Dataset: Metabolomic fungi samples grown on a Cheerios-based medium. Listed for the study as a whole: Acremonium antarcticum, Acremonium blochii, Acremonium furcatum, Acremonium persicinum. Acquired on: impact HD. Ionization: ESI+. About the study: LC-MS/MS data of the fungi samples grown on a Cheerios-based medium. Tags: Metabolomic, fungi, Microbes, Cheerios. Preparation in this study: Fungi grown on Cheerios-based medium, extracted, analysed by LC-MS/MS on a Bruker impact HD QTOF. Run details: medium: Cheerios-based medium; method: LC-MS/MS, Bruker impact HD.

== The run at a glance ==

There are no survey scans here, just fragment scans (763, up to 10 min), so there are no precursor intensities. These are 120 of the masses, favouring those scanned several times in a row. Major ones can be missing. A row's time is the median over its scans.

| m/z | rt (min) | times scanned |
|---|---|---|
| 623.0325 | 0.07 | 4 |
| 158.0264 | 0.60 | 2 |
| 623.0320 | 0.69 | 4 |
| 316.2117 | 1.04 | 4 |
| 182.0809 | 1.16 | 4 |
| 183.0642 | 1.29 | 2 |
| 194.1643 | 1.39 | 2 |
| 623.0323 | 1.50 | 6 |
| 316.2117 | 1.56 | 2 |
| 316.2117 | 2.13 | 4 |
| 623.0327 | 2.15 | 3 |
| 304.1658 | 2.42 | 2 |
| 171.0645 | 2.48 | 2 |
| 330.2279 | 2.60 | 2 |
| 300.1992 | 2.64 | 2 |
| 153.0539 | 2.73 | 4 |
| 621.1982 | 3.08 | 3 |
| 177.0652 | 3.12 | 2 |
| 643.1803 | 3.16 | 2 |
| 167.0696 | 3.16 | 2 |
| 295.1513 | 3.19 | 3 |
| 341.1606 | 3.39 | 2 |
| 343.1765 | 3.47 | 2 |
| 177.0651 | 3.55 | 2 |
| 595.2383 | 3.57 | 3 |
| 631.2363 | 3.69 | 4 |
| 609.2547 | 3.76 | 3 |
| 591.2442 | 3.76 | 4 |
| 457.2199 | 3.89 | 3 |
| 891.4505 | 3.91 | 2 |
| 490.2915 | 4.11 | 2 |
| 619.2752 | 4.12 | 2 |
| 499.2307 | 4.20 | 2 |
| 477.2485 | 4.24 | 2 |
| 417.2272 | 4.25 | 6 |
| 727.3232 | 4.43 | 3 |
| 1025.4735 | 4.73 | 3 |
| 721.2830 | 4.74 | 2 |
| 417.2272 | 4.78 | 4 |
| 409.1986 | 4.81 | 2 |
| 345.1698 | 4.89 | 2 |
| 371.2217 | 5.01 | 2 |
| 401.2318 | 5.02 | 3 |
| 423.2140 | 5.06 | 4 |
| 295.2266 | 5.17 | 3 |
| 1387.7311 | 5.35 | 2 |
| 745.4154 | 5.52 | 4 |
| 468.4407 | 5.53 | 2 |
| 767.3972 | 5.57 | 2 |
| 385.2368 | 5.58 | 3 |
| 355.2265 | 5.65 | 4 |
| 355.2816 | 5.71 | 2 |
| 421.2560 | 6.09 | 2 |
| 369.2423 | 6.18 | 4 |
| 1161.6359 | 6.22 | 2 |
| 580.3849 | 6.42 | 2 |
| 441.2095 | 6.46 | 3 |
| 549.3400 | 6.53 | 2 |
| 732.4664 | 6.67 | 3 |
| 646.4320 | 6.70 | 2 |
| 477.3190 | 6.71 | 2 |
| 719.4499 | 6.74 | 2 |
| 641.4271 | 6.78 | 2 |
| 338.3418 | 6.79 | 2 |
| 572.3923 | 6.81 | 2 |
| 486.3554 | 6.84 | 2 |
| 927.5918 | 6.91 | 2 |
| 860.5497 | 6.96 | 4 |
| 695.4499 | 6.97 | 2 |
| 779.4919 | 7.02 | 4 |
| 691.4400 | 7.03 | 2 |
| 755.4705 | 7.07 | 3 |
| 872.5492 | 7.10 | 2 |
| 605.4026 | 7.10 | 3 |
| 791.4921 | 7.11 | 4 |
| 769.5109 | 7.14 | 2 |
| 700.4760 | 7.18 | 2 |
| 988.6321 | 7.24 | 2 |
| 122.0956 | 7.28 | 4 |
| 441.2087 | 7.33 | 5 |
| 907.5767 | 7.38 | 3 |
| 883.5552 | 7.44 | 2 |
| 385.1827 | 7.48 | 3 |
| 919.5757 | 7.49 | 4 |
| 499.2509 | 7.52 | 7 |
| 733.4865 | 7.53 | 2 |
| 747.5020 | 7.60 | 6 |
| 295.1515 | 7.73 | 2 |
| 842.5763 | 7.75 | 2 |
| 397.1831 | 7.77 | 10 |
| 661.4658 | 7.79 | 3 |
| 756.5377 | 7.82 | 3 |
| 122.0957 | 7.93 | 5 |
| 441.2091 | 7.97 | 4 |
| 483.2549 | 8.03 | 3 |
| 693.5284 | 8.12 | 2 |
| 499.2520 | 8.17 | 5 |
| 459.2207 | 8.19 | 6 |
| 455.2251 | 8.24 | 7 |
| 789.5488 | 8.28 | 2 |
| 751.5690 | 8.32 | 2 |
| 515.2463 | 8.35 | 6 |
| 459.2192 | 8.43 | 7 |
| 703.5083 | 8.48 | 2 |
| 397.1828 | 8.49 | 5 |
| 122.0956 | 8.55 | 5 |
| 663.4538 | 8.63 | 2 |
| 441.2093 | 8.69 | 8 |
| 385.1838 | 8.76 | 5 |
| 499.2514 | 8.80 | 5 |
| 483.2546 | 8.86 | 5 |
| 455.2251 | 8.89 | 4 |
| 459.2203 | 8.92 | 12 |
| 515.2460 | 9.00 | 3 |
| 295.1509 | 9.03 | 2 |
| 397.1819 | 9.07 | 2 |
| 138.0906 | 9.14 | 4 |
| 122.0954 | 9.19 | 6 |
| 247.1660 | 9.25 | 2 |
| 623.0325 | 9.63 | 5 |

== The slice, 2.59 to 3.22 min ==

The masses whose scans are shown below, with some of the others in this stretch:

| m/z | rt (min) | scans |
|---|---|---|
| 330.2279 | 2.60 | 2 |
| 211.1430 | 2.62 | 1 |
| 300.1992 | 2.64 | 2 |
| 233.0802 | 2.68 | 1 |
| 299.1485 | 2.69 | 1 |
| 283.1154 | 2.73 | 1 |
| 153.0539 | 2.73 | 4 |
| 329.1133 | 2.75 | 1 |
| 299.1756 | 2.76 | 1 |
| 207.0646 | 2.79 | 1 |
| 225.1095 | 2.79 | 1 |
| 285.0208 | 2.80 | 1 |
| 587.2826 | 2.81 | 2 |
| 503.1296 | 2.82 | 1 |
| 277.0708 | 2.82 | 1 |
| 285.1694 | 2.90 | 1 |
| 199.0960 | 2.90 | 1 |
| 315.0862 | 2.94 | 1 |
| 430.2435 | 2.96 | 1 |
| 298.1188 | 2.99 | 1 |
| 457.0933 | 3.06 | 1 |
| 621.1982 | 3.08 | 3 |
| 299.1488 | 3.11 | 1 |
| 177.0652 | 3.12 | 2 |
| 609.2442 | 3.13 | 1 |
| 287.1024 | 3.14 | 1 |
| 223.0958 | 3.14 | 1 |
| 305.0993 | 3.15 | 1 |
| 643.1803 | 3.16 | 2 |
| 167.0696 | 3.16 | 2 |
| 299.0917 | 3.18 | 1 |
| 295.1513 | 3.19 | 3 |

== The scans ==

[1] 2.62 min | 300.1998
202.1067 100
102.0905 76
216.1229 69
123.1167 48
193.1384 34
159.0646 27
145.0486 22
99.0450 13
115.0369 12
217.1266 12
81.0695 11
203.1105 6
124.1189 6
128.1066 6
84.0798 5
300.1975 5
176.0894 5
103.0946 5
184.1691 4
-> Likely magnesium adduct ion: MgC12H31NO4Na+.

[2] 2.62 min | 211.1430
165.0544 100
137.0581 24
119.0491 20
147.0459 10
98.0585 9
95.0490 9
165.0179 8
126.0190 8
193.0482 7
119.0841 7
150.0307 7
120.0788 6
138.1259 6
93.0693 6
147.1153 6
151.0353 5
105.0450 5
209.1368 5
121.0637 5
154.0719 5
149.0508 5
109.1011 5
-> Fragments with one fitting formula: 95.0490 C6H7O+, 93.0693 C7H9+.

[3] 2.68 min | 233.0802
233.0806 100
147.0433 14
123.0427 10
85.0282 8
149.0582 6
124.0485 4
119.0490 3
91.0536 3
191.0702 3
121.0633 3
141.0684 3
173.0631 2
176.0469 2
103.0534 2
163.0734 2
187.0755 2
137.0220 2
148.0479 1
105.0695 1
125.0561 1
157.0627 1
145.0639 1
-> Likely formula C13H12O4 ([M+H]+, ion C13H13O4+).
Annotated peaks: 85.0282: C4H5O2+ | 91.0536: C7H7+ | 103.0534: C8H7+ | 105.0695: C8H9+ | 119.0490: C8H7O+ | 137.0220: C7H5O3+ (loss of C6H8O) | 141.0684: C11H9+ (loss of C2H4O4) | 145.0639: C10H9O+ (loss of C3H4O3) | 147.0433: C9H7O2+ (loss of C4H6O2) | 149.0582: C9H9O2+ (loss of C4H4O2) | 176.0469: C10H8O3+• | 187.0755: C12H11O2+ (loss of CH2O2) | 191.0702: C11H11O3+ (loss of C2H2O) | 233.0806: precursor
Candidates for C13H12O4 [M+H]+, with the chance of each: 2-[(3,5-dihydroxyphenyl)methyl]-6-methylpyran-4-one, Cc1cc(=O)cc(Cc2cc(O)cc(O)c2)o1: 0.17 | not listed: 0.83

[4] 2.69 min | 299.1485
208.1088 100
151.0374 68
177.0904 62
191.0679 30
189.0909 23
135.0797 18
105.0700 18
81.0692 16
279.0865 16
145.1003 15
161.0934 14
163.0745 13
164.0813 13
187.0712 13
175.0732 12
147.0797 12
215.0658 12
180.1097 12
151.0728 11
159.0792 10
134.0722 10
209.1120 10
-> Tentative composition C15H23O6+.
Annotated peaks: 81.0692: C6H9+ | 105.0700: C8H9+ | 134.0722: C9H10O+• | 135.0797: C9H11O+ | 145.1003: C11H13+ | 147.0797: C10H11O+ | 159.0792: C11H11O+ | 163.0745: C10H11O2+ | 177.0904: C11H13O2+ | 189.0909: C12H13O2+ | 208.1088: C12H16O3+•

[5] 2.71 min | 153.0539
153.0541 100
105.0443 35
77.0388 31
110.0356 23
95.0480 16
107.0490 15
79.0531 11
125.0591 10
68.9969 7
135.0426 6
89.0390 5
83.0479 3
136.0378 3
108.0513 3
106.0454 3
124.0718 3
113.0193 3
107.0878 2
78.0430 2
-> Mass differences fit H2O to 135.0426, CO to 125.0591, CH2O2 to 107.0490, C2H2O3 to 79.0531. Fragments with one fitting formula: 125.0591 C7H9O2+, 107.0490 C7H7O+, 105.0443 C6H5N2+.

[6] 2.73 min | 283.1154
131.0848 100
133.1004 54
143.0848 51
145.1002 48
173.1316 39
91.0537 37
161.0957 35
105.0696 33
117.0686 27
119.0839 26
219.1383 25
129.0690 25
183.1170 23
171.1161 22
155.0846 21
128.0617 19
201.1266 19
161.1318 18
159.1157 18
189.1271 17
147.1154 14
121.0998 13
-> Fragments with one fitting formula: 171.1161 C13H15+, 155.0846 C12H11+, 145.1002 C11H13+, 143.0848 C11H11+, 133.1004 C10H13+, 131.0848 C10H11+, 129.0690 C10H9+, 105.0696 C8H9+, 91.0537 C7H7+. Ranked ion formulas (unconfirmed): C18H19OS+ 0.08.

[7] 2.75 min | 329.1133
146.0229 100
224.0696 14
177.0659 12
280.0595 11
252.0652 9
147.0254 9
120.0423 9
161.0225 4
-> Likely formula C17H16N2O5 ([M+H]+, ion C17H17N2O5+).
Annotated peaks: 161.0225: C9H5O3+ | 177.0659: C9H9N2O2+ | 224.0696: C14H10NO2+ | 252.0652: C15H10NO3+ (loss of C2H7NO2) | 280.0595: C16H10NO4+

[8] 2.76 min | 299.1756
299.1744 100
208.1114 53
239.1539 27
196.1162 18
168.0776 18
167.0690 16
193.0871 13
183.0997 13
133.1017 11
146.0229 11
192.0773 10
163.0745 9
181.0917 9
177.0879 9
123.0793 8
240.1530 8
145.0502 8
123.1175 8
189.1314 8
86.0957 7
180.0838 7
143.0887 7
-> Tentative composition C18H23N2O2+.

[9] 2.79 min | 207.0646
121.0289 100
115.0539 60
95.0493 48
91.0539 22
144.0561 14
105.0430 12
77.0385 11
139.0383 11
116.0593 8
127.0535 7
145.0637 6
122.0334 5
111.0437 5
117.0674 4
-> Tentative composition C11H11O4+.
Annotated peaks: 77.0385: C6H5+ | 91.0539: C7H7+ | 95.0493: C6H7O+ | 111.0437: C6H7O2+ (loss of C5H4O2) | 115.0539: C9H7+ (loss of C2H4O4) | 121.0289: C7H5O2+ (loss of C4H6O2) | 127.0535: C10H7+ (loss of CH4O4) | 139.0383: C7H7O3+ (loss of C4H4O) | 144.0561: C10H8O+• | 145.0637: C10H9O+ (loss of CH2O3)

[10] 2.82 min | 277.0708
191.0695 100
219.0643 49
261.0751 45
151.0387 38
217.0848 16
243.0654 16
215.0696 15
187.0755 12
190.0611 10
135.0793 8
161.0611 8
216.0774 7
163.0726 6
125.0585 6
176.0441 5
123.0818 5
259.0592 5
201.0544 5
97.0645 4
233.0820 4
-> Tentative composition C14H13O6+.
Annotated peaks: 97.0645: C6H9O+ | 125.0585: C7H9O2+ | 151.0387: C8H7O3+ | 187.0755: C12H11O2+ (loss of C2H2O4) | 190.0611: C11H10O3+• | 191.0695: C11H11O3+ (loss of C3H2O3) | 201.0544: C12H9O3+ (loss of C2H4O3) | 215.0696: C13H11O3+ (loss of CH2O3) | 219.0643: C12H11O4+ (loss of C2H2O2) | 259.0592: C14H11O5+ (loss of H2O)

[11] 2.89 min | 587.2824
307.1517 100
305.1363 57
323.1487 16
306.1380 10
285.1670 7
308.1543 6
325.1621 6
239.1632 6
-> Tentative composition C30H44NaO10+.

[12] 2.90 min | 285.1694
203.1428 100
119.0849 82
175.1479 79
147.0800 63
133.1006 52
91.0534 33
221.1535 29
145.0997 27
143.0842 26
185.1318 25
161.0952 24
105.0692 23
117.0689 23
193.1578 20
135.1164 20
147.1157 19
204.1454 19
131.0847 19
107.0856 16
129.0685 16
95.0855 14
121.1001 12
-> The ion is C15H25O5+.
Annotated peaks: 91.0534: C7H7+ | 95.0855: C7H11+ | 105.0692: C8H9+ | 107.0856: C8H11+ | 117.0689: C9H9+ | 119.0849: C9H11+ | 121.1001: C9H13+ | 129.0685: C10H9+ | 131.0847: C10H11+ | 133.1006: C10H13+ | 135.1164: C10H15+ | 143.0842: C11H11+ | 145.0997: C11H13+ | 147.0800: C10H11O+ | 147.1157: C11H15+ | 175.1479: C13H19+ | 185.1318: C14H17+ | 193.1578: C13H21O+ (loss of C2H4O4) | 203.1428: C14H19O+ | 221.1535: C14H21O2+ (loss of CH2O2 + H2O)

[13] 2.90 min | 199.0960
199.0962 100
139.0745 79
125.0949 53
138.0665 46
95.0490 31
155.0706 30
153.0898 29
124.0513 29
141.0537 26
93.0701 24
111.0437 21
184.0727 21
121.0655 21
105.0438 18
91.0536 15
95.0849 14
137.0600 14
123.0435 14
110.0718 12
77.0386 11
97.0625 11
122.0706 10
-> Tentative composition C10H15O4+.
Annotated peaks: 77.0386: C6H5+ | 91.0536: C7H7+ | 93.0701: C7H9+ | 95.0490: C6H7O+ | 95.0849: C7H11+ | 111.0437: C6H7O2+ (loss of C4H8O2) | 124.0513: C7H8O2+• | 125.0949: C8H13O+ (loss of C2H2O3) | 137.0600: C8H9O2+ (loss of C2H6O2) | 138.0665: C8H10O2+• | 139.0745: C8H11O2+ (loss of C2H4O2) | 141.0537: C7H9O3+ (loss of C3H6O) | 153.0898: C9H13O2+ (loss of CH2O2) | 155.0706: C8H11O3+ (loss of C2H4O) | 199.0962: precursor

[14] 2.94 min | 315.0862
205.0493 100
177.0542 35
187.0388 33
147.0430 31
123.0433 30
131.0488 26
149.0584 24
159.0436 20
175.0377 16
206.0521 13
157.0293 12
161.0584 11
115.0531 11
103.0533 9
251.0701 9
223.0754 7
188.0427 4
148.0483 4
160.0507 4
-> Likely formula C17H14O6 ([M+H]+, ion C17H15O6+).
Annotated peaks: 103.0533: C8H7+ | 115.0531: C9H7+ | 131.0488: C9H7O+ | 147.0430: C9H7O2+ | 149.0584: C9H9O2+ | 159.0436: C10H7O2+ | 161.0584: C10H9O2+ | 175.0377: C10H7O3+ | 177.0542: C10H9O3+ | 187.0388: C11H7O3+ | 205.0493: C11H9O4+ | 223.0754: C15H11O2+ (loss of C2H4O4) | 251.0701: C16H11O3+ (loss of CH2O2 + H2O)

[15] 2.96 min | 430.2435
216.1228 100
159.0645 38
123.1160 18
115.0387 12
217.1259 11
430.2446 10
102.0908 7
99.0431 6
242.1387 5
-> Likely COC(=O)CCC(=O)OCCN1C(C)(C)CC(OC(=O)CCC(=O)OC)CC1(C)C (C21H35NO8, [M+H]+). Likely class: Carboxylic acids and derivatives.
Annotated peaks: 99.0431: C5H7O2+ | 102.0908: C5H12NO+ | 115.0387: C5H7O3+ (*C(=O)CCC(=O)OC) | 123.1160: C9H15+ | 159.0645: C7H11O4+ (*CCOC(=O)CCC(=O)OC) | 216.1228: C10H18NO4+ | 242.1387: C12H20NO4+ | 430.2446: precursor
Candidates for C21H35NO8 [M+H]+, with the chance of each: COC(=O)CCC(=O)OCCN1C(C)(C)CC(OC(=O)CCC(=O)OC)CC1(C)C: 0.78 | not listed: 0.22

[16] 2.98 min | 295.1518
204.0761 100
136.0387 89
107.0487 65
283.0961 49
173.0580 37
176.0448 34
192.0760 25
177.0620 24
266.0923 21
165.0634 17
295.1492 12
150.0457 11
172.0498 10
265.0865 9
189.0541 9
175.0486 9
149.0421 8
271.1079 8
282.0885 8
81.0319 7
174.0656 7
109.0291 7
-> Fragments with one fitting formula: 107.0487 C7H7O+.

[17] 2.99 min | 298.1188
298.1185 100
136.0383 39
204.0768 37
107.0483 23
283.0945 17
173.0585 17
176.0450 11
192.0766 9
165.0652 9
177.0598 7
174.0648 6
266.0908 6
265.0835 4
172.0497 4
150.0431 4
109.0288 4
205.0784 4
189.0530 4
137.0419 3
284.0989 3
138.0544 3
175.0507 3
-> Tentatively Chrysotriazole B, COc1cc(O)ccc1-n1ncnc1Cc1ccc(O)cc1 (C16H15N3O3, [M+H]+).
Annotated peaks: 107.0483: C7H7O+ | 109.0288: C6H5O2+ | 136.0383: C7H6NO2+ | 138.0544: C7H8NO2+ | 165.0652: C8H9N2O2+ | 172.0497: C9H6N3O+ | 173.0585: C11H9O2+ | 176.0450: C8H6N3O2+ | 192.0766: C9H10N3O2+ | 204.0768: C10H10N3O2+ (loss of C6H6O) | 265.0835: C15H11N3O2+• | 266.0908: C15H12N3O2+ (loss of CH4O) | 283.0945: C15H13N3O3+• | 298.1185: precursor
Candidates for C16H15N3O3 [M+H]+, with the chance of each: Chrysotriazole B, COc1cc(O)ccc1-n1ncnc1Cc1ccc(O)cc1: 0.58 | not listed: 0.42

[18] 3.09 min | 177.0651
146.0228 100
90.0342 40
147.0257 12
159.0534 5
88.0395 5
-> Tentatively 3-methyl-1H-quinazoline-2,4-dione, Cn1c(=O)[nH]c2ccccc2c1=O (C9H8N2O2, [M+H]+).
Annotated peaks: 88.0395: C3H6NO2+ (loss of C6H3N) | 90.0342: C6H4N+ (loss of C3H5NO2)
Candidates for C9H8N2O2 [M+H]+, with the chance of each: 3-methyl-1H-quinazoline-2,4-dione, Cn1c(=O)[nH]c2ccccc2c1=O: 0.63 | not listed: 0.37

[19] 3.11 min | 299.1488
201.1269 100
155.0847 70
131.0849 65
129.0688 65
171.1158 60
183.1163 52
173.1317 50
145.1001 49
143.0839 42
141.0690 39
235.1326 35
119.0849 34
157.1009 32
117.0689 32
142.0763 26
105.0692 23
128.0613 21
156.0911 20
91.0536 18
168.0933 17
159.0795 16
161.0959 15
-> Likely formula C15H22O6 ([M+H]+, ion C15H23O6+).
Annotated peaks: 91.0536: C7H7+ | 105.0692: C8H9+ | 117.0689: C9H9+ | 119.0849: C9H11+ | 128.0613: C10H8+• | 129.0688: C10H9+ | 131.0849: C10H11+ | 141.0690: C11H9+ | 142.0763: C11H10+• | 145.1001: C11H13+ | 155.0847: C12H11+ | 157.1009: C12H13+ | 159.0795: C11H11O+ | 161.0959: C11H13O+ | 168.0933: C13H12+• | 171.1158: C13H15+ | 173.1317: C13H17+ | 183.1163: C14H15+ | 201.1269: C14H17O+ | 235.1326: C14H19O3+ (loss of CH2O2 + H2O)

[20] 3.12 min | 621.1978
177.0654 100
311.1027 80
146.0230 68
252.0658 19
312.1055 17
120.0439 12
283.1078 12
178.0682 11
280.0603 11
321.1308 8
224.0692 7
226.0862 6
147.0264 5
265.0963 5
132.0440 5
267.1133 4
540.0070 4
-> Tentative composition C34H29N4O8+.
Annotated peaks: 120.0439: C7H6NO+ | 132.0440: C8H6NO+ | 177.0654: C9H9N2O2+ | 224.0692: C14H10NO2+ | 226.0862: C14H12NO2+ | 265.0963: C16H13N2O2+ | 280.0603: C16H10NO4+

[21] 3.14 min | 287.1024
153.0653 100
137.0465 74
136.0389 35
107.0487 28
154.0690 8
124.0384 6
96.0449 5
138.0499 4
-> Likely formula C15H14N2O4 ([M+H]+, ion C15H15N2O4+).
Annotated peaks: 96.0449: C5H6NO+ | 107.0487: C7H7O+ | 124.0384: C6H6NO2+ | 136.0389: C7H6NO2+ | 137.0465: C7H7NO2+• | 153.0653: C7H9N2O2+

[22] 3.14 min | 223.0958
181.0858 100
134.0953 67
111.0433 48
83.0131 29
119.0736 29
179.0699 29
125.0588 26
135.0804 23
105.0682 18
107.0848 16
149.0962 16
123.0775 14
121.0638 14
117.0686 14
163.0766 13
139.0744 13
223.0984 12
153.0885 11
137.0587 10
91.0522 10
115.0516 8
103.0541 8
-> Tentative composition C12H15O4+. May be an in-source fragment.
Annotated peaks: 83.0131: C4H3O2+ | 103.0541: C8H7+ | 107.0848: C8H11+ | 111.0433: C6H7O2+ | 117.0686: C9H9+ | 121.0638: C8H9O+ | 125.0588: C7H9O2+ (loss of C5H6O2) | 135.0804: C9H11O+ (loss of C3H4O3) | 137.0587: C8H9O2+ (loss of C4H6O2) | 139.0744: C8H11O2+ (loss of C4H4O2) | 149.0962: C10H13O+ (loss of C2H2O3) | 179.0699: C10H11O3+ (loss of C2H4O) | 181.0858: C10H13O3+ (loss of C2H2O)

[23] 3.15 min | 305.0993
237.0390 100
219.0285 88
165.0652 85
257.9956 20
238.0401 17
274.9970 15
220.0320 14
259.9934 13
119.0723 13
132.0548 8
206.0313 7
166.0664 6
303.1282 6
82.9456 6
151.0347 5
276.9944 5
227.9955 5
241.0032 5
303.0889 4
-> Tentative composition C14H18NaO6+. This ion alone may not settle the call.

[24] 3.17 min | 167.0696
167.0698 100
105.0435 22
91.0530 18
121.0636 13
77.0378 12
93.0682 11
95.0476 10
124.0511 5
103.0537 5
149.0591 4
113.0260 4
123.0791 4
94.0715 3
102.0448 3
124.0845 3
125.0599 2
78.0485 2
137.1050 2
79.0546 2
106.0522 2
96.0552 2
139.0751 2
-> Tentative composition C9H11O3+. A better scan would help confirm this.
Annotated peaks: 77.0378: C6H5+ (loss of C3H6O3) | 79.0546: C6H7+ (loss of C3H4O3) | 91.0530: C7H7+ (loss of C2H4O3) | 103.0537: C8H7+ (loss of CH2O2 + H2O) | 121.0636: C8H9O+ (loss of CH2O2) | 124.0511: C7H8O2+• | 125.0599: C7H9O2+ (loss of C2H2O) | 139.0751: C8H11O2+ (loss of CO) | 149.0591: C9H9O2+ (loss of H2O) | 167.0698: precursor
Candidates for C9H10O3 [M+H]+, with the chance of each: CC=Cc1cc(O)c(C)c(=O)o1 (in silico): 0.10 | 2-(hydroxymethyl)-6-prop-2-enylpyran-4-one, C=CCc1cc(=O)cc(CO)o1: 0.03 | not listed: 0.87

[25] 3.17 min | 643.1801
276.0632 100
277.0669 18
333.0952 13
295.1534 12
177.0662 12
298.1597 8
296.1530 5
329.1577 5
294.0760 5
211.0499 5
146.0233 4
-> Tentative composition C34H28N4NaO8+. This ion alone may not settle the call.
Annotated peaks: 211.0499: C12H7N2O2+ | 276.0632: C15H8N4O2+•

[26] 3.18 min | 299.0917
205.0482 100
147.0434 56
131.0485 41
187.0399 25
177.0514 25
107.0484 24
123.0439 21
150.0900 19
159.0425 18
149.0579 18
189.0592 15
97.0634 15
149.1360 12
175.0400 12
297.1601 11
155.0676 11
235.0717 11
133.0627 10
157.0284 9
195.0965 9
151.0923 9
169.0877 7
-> Fragments with one fitting formula: 107.0484 C7H7O+.

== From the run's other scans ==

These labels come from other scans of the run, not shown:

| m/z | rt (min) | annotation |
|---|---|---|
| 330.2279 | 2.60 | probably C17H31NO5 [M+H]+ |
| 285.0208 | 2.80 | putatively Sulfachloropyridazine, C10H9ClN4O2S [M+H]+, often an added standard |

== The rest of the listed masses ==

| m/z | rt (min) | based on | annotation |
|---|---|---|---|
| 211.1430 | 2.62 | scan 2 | unassigned |
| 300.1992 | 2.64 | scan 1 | probably a magnesium adduct ion |
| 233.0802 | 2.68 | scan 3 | probably C13H12O4 [M+H]+ |
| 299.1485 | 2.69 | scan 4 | tentatively C15H23O6+ |
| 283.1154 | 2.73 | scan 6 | unassigned |
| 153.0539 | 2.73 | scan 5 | unassigned |
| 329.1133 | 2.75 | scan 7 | probably C17H16N2O5 [M+H]+ |
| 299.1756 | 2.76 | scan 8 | tentatively C18H23N2O2+ |
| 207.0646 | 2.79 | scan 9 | tentatively C11H11O4+ |
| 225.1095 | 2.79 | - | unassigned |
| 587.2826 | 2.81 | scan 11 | tentatively C30H44NaO10+ |
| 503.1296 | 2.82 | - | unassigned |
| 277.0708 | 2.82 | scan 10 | tentatively C14H13O6+ |
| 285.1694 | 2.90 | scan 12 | C15H25O5+ |
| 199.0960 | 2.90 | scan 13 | tentatively C10H15O4+ |
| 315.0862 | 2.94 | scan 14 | probably C17H14O6 [M+H]+ |
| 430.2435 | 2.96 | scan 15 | likely COC(=O)CCC(=O)OCCN1C(C)(C)CC(OC(=O)CCC(=O)OC)CC1(C)C, C21H35NO8 [M+H]+, usually a lab contaminant |
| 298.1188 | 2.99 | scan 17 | tentatively Chrysotriazole B, C16H15N3O3 [M+H]+ |
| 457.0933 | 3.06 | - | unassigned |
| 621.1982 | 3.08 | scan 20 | tentatively C34H29N4O8+ |
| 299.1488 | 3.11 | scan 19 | probably C15H22O6 [M+H]+ |
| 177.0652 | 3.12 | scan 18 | tentatively 3-methyl-1H-quinazoline-2,4-dione, C9H8N2O2 [M+H]+ |
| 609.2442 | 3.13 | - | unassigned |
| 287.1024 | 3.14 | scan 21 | probably C15H14N2O4 [M+H]+ |
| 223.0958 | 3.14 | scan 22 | tentatively C12H15O4+ |
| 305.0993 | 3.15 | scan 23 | tentatively C14H18NaO6+ |
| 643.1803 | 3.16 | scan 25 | tentatively C34H28N4NaO8+ |
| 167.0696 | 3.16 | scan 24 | tentatively C9H11O3+ |
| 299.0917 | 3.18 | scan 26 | unassigned |
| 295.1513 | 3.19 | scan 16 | unassigned |